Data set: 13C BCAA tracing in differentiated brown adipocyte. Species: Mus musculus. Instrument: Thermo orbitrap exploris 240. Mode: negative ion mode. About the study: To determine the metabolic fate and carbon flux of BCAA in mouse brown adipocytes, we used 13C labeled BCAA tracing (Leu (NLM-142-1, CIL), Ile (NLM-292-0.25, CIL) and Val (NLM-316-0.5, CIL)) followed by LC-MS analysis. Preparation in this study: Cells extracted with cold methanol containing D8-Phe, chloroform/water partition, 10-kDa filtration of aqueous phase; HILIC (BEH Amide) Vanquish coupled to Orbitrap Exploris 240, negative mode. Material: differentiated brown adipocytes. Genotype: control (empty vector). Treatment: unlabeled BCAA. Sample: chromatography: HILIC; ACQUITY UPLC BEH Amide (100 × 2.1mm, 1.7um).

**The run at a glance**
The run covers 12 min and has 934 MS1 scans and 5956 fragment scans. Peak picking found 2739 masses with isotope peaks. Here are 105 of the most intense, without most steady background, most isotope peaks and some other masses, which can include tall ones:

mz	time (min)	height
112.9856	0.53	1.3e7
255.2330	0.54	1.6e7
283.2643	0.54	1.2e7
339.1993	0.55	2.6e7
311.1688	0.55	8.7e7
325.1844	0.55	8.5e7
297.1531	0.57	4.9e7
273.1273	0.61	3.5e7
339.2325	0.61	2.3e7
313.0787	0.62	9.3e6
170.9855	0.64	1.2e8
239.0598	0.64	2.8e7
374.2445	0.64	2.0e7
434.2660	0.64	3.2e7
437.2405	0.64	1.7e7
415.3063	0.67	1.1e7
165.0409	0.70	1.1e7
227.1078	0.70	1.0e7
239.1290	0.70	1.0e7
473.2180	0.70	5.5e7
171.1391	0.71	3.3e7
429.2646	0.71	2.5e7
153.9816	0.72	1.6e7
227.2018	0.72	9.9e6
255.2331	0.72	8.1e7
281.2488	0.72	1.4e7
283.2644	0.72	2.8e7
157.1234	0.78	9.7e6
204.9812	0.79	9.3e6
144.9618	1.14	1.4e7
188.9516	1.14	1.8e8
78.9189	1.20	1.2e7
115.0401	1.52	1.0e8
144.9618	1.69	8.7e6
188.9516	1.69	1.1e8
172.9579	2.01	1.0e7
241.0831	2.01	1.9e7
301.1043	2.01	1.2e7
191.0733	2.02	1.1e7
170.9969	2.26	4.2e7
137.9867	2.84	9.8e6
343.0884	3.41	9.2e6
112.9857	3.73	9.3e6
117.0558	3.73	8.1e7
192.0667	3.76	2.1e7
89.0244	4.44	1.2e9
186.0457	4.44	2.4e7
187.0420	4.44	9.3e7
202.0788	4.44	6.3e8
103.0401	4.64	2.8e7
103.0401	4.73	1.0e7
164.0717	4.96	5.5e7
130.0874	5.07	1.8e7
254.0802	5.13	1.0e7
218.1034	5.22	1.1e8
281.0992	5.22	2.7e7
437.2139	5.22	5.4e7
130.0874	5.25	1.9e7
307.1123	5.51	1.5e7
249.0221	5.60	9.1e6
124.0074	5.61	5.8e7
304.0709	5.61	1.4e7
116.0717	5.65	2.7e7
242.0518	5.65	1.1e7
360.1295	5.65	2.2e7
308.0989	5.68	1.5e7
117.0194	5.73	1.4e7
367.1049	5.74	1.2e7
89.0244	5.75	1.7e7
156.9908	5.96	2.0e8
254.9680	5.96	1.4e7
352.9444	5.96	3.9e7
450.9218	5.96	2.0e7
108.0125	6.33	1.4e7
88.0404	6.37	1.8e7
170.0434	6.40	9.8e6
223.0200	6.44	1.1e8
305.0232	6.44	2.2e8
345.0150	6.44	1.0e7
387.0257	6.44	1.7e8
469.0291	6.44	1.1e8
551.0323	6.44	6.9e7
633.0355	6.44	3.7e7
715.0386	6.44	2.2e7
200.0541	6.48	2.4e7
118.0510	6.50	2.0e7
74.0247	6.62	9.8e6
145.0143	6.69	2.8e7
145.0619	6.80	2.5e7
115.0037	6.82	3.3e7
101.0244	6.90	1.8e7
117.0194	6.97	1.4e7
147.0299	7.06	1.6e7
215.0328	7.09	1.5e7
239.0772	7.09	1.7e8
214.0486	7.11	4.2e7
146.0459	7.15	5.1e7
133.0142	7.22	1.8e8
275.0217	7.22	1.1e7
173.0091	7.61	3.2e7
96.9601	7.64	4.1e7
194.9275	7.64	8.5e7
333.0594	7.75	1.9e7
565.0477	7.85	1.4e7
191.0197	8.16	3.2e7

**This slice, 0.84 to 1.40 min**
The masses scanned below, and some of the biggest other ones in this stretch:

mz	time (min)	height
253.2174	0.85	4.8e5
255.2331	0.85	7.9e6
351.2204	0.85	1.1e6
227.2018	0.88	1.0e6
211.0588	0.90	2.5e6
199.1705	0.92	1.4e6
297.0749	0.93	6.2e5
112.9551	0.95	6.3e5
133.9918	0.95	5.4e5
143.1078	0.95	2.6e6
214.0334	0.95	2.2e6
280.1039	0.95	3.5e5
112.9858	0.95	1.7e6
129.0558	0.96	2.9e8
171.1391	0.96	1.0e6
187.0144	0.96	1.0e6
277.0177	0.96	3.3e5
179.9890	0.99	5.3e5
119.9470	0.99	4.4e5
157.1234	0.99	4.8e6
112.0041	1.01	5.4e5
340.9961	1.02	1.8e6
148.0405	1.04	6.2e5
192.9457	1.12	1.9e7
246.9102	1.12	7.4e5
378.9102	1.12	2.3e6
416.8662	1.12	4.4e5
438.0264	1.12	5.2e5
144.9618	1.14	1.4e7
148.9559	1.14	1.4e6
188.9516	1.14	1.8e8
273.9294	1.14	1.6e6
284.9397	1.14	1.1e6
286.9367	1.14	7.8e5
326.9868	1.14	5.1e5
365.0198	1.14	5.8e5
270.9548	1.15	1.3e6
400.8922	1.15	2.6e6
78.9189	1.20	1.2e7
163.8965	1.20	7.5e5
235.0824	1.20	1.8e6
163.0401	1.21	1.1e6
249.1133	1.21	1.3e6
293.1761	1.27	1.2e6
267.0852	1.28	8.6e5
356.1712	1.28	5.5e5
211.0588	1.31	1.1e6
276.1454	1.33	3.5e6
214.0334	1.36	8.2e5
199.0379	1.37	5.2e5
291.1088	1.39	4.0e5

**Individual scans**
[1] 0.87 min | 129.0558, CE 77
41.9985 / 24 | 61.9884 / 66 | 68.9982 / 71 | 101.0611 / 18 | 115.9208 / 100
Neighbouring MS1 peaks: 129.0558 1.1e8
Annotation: Composition C6H9O3-; not identified further. Some main peaks are unassigned, so the spectrum may be mixed.

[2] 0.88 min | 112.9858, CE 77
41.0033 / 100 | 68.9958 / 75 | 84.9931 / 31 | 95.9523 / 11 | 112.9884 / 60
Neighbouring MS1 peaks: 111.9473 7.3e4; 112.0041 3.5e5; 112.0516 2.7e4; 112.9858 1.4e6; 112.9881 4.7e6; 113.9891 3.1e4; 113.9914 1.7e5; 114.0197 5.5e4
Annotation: Neutral losses: CO2 to 68.9958. By mass alone: 41.0033 C2HO-. No confident formula. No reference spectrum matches.

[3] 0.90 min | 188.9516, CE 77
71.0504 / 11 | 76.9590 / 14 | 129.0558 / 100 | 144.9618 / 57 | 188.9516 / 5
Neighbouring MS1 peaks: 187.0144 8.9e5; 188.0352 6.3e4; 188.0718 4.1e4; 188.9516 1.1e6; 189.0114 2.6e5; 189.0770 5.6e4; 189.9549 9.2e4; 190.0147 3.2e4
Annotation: Composition C7H3Cl2O2-; not identified further. A better scan would help confirm this. Some main peaks are unassigned, so the spectrum may be mixed.

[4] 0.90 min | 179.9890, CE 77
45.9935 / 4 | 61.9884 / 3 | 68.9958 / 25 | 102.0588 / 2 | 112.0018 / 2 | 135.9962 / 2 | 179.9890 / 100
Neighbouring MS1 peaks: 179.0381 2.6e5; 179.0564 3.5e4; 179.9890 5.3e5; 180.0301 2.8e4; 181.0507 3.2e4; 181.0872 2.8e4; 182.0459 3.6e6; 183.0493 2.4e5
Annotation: Ion formula probably C3F6NO-. A better scan would help confirm this.
Peak formulas, by exact mass: 68.9958 CF3-; 179.9890 C3F6NO- (precursor)

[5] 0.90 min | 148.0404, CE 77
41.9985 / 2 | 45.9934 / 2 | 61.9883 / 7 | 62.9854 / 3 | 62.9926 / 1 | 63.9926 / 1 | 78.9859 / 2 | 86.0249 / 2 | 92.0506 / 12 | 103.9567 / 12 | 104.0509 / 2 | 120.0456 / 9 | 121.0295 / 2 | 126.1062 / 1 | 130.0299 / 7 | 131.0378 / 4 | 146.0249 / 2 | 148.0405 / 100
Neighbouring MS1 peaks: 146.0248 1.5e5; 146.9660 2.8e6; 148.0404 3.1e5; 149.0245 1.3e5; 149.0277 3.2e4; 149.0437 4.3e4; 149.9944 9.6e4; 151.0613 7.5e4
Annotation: Composition C8H6NO2-; not identified further.
Peak formulas, by exact mass: 41.9985 CNO-; 92.0506 C6H6N- loss of C2O2; 104.0509 C7H6N- loss of CO2; 120.0456 C7H6NO- loss of CO; 121.0295 C7H5O2- loss of HCN; 131.0378 C8H5NO-•; 148.0405 C8H6NO2- (precursor)

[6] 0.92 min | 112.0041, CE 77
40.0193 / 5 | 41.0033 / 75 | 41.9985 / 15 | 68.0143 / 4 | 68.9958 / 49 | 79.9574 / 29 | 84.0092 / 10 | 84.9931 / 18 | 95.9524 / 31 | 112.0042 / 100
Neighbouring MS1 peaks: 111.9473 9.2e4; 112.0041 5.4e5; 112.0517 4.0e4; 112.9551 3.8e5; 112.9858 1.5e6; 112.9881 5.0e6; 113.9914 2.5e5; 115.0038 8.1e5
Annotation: Ion C4H2NO3-, likely [M-H]- of C4H3NO3; structure open.
Ranked candidates for C4H3NO3 [M-H]-: Isoxazole-4-carboxylic acid, O=C(O)c1cnoc1 (0.19); 5-hydroxy-1,3-oxazole-4-carbaldehyde, O=Cc1ncoc1O (0.04); O=Cc1c[nH]oc1=O (in silico) (0.04); none of these (0.73)
Peak formulas, by exact mass: 40.0193 C2H2N- loss of C2O3; 41.0033 C2HO- loss of C2HNO2; 41.9985 CNO- loss of C3H2O2; 68.0143 C3H2NO- loss of CO2; 84.0092 C3H2NO2- loss of CO; 84.9931 C3HO3- loss of HCN; 112.0042 C4H2NO3- (precursor)

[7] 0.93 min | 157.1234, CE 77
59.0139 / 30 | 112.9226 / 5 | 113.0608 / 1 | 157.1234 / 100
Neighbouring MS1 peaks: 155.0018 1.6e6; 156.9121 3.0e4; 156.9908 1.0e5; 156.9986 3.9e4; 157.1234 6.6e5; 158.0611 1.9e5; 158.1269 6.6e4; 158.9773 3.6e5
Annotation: Ion C9H17O2-, likely [M-H]- of C9H18O2; structure open.
Peak formulas, by exact mass: 59.0139 C2H3O2- loss of C7H14; 113.0608 C6H9O2- loss of C3H8; 157.1234 C9H17O2- (precursor)

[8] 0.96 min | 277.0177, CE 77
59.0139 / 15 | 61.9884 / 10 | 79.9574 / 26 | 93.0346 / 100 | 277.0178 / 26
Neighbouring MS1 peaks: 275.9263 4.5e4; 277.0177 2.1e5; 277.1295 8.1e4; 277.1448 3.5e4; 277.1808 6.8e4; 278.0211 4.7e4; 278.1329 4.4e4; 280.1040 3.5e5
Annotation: The ion is best explained as C13H9O5S-.
Peak formulas, by exact mass: 59.0139 C2H3O2-; 93.0346 C6H5O-; 277.0178 C13H9O5S- (precursor)

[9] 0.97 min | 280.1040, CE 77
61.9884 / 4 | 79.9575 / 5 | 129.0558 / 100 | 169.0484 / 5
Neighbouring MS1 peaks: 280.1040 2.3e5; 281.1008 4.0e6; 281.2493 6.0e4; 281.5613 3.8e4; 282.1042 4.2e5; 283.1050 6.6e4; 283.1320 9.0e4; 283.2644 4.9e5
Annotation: By mass alone: 129.0558 C6H9O3-. Ranked ion formulas (unconfirmed): C10H18NO8- 0.65; C11H22NO3S2- 0.34. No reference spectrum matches.

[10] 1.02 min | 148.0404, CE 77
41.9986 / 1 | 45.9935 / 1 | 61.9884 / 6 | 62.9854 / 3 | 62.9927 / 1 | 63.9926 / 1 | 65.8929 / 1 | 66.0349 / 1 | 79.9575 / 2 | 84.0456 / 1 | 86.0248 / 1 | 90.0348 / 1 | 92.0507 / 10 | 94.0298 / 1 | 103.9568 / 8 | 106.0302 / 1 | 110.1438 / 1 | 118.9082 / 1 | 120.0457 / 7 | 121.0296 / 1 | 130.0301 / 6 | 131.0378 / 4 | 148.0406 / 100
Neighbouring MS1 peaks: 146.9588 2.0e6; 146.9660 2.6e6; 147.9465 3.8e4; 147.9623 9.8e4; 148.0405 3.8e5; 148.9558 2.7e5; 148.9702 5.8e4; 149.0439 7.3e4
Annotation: Composition C8H6NO2-; not identified further. Likely class: Indoles and derivatives.
Peak formulas, by exact mass: 41.9986 CNO-; 66.0349 C4H4N- loss of C4H2O2; 90.0348 C6H4N- loss of C2H2O2; 92.0507 C6H6N- loss of C2O2; 94.0298 C5H4NO- loss of C3H2O; 106.0302 C6H4NO- loss of C2H2O; 120.0457 C7H6NO- loss of CO; 121.0296 C7H5O2- loss of HCN; 131.0378 C8H5NO-•; 148.0406 C8H6NO2- (precursor)

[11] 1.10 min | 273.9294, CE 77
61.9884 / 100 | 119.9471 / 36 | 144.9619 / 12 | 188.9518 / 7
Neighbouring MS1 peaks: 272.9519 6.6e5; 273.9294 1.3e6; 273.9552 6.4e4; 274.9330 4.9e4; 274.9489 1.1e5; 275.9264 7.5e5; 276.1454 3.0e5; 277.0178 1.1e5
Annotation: Reads as inorganic or metal-containing ion.

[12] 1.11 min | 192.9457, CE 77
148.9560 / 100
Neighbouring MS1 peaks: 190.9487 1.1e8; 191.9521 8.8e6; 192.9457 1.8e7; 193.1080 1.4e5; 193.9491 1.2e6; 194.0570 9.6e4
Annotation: Reads as inorganic or metal-containing ion. A better scan would help confirm this.

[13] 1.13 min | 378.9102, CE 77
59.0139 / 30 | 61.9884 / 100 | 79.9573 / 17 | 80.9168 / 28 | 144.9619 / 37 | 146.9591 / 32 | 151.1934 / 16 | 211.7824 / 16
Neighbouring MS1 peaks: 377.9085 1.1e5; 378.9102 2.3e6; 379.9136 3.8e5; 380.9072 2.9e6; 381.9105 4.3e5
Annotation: This mass peaks at the same time as that of scan 3, and together they fit one molecule, C7H4Cl2O2, as [M-H]- there and [2M-H]- here. That would make the ion C14H7Cl4O4-.

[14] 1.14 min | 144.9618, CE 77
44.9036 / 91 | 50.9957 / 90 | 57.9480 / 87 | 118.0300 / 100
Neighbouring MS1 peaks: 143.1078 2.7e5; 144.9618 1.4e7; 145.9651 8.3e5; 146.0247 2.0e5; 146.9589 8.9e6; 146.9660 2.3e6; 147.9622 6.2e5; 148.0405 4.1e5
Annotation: This mass peaks at the same time as that of scan 3, which has this ion among its fragments, so it may be a piece formed before the scan. Without that clue: Ion formula probably C6H3Cl2-. Some main peaks are unassigned, so the spectrum may be mixed.

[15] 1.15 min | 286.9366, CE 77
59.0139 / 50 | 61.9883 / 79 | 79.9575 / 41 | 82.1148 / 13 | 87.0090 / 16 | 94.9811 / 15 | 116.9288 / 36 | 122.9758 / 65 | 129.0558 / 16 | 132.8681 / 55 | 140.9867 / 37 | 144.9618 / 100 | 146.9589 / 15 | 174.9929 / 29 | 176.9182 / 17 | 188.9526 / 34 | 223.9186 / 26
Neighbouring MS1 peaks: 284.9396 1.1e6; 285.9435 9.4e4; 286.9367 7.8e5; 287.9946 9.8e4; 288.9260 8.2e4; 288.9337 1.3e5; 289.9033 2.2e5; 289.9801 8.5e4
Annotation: Reads as inorganic or metal-containing ion.

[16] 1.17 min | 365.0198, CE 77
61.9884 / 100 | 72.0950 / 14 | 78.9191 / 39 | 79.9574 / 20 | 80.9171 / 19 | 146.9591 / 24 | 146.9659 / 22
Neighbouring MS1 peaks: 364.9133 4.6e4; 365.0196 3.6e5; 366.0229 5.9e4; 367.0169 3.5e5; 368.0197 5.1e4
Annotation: Reads as inorganic or metal-containing ion.

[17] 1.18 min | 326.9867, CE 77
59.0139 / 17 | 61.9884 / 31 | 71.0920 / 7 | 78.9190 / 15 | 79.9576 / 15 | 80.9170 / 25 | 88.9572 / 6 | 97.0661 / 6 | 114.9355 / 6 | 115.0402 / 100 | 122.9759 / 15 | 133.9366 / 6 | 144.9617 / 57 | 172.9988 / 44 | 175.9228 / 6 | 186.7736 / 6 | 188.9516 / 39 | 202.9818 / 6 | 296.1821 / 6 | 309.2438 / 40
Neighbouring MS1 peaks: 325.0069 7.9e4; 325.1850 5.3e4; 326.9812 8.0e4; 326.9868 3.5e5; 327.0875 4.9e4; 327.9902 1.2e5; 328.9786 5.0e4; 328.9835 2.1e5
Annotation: Reads as inorganic or metal-containing ion. A better scan would help confirm this.

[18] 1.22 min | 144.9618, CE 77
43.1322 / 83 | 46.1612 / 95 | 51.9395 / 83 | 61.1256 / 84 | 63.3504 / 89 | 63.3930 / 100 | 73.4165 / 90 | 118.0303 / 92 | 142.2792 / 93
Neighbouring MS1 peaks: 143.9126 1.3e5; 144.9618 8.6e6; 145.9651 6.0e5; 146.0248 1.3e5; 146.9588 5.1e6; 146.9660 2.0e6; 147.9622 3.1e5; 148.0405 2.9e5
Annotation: This mass peaks at the same time as that of scan 3, whose fragments include this mass, so it may be a piece formed before the scan. Without that clue: Composition C6H3Cl2-; not identified further. Possibly formed in the source. Some main peaks are unassigned, so the spectrum may be mixed.

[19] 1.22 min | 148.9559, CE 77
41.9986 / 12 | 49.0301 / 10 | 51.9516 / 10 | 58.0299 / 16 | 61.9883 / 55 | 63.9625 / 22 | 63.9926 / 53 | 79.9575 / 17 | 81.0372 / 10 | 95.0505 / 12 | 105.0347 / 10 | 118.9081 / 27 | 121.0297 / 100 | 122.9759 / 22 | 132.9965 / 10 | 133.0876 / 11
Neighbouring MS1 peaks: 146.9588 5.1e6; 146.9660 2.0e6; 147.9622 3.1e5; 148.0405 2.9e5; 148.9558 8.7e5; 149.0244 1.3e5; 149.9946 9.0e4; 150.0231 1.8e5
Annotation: No confident formula. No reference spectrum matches.

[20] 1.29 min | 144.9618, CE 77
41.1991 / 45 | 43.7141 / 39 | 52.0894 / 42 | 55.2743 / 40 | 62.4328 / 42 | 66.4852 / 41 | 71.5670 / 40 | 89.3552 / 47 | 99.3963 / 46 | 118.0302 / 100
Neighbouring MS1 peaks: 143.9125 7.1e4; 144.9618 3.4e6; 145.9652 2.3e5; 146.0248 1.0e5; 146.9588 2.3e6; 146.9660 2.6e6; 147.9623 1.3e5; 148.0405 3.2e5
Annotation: This mass peaks at the same time as that of scan 3, which has this ion among its fragments, so it may be a piece broken off in the ion source. From this scan alone: Composition C6H3Cl2-; not identified further. Possibly formed in the source. Some main peaks are unassigned, so the spectrum may be mixed.

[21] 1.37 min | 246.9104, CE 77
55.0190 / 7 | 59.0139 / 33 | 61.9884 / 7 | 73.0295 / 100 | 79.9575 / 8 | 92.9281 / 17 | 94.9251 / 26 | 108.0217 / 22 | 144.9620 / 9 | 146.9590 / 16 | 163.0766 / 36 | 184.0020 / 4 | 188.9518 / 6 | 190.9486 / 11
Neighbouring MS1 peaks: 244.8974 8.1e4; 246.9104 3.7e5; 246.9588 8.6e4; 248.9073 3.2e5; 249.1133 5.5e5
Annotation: Reads as inorganic or metal-containing ion.

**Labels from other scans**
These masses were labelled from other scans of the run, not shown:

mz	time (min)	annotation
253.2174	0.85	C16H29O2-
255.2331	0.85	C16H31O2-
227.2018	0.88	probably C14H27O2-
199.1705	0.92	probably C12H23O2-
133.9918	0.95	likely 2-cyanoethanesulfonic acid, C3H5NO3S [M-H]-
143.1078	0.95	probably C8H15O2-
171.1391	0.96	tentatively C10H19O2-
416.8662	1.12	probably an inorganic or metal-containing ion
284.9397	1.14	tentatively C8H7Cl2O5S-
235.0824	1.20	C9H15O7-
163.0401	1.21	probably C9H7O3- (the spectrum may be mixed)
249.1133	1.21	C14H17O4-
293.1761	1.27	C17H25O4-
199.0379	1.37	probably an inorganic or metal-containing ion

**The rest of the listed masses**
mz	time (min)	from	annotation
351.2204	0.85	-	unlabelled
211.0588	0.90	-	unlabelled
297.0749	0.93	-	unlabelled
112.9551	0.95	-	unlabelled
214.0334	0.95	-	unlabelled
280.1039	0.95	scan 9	unlabelled
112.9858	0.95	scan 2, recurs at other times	unlabelled (perhaps background, or a peak's tail)
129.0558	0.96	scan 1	probably C6H9O3- (the spectrum may be mixed)
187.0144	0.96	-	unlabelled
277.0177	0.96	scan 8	C13H9O5S-
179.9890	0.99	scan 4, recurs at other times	tentatively C3F6NO- (perhaps background, or a peak's tail)
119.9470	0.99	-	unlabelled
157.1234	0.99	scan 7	probably C9H18O2 [M-H]-
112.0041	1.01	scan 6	probably C4H3NO3 [M-H]-
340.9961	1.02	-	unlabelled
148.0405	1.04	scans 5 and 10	C8H6NO2-
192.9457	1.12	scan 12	probably an inorganic or metal-containing ion
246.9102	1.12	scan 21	probably an inorganic or metal-containing ion
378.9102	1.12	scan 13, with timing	probably [2M-H]- of the molecule that gives 188.9516 (C7H4Cl2O2)
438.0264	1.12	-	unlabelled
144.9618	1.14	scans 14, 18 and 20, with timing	C6H3Cl2-, probably an in-source fragment of the molecule that gives 188.9516 (C7H4Cl2O2)
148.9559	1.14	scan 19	unlabelled
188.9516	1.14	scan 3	probably C7H3Cl2O2- (the spectrum may be mixed), which with 270.9548, 378.9102, 400.8922 and 144.9618 fits [M-H]- of C7H4Cl2O2
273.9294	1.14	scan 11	probably an inorganic or metal-containing ion
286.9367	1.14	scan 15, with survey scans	probably an isotope peak of 284.9397
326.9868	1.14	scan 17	probably an inorganic or metal-containing ion
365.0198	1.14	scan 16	probably an inorganic or metal-containing ion
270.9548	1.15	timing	probably [M-H+CH3COONa]- of the molecule that gives 188.9516 (C7H4Cl2O2)
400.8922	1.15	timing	probably [2M+Na-2H]- of the molecule that gives 188.9516 (C7H4Cl2O2)
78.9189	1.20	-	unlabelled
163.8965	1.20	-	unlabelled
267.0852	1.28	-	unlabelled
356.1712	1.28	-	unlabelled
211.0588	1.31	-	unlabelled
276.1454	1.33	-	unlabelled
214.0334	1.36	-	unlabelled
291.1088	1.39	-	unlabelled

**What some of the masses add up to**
- At 1.14 min, 5 masses probably come from one molecule, C7H4Cl2O2: 188.9516 [M-H]-, 270.9548 [M-H+CH3COONa]-, 378.9102 [2M-H]-, 400.8922 [2M+Na-2H]- and 144.9618 fragment.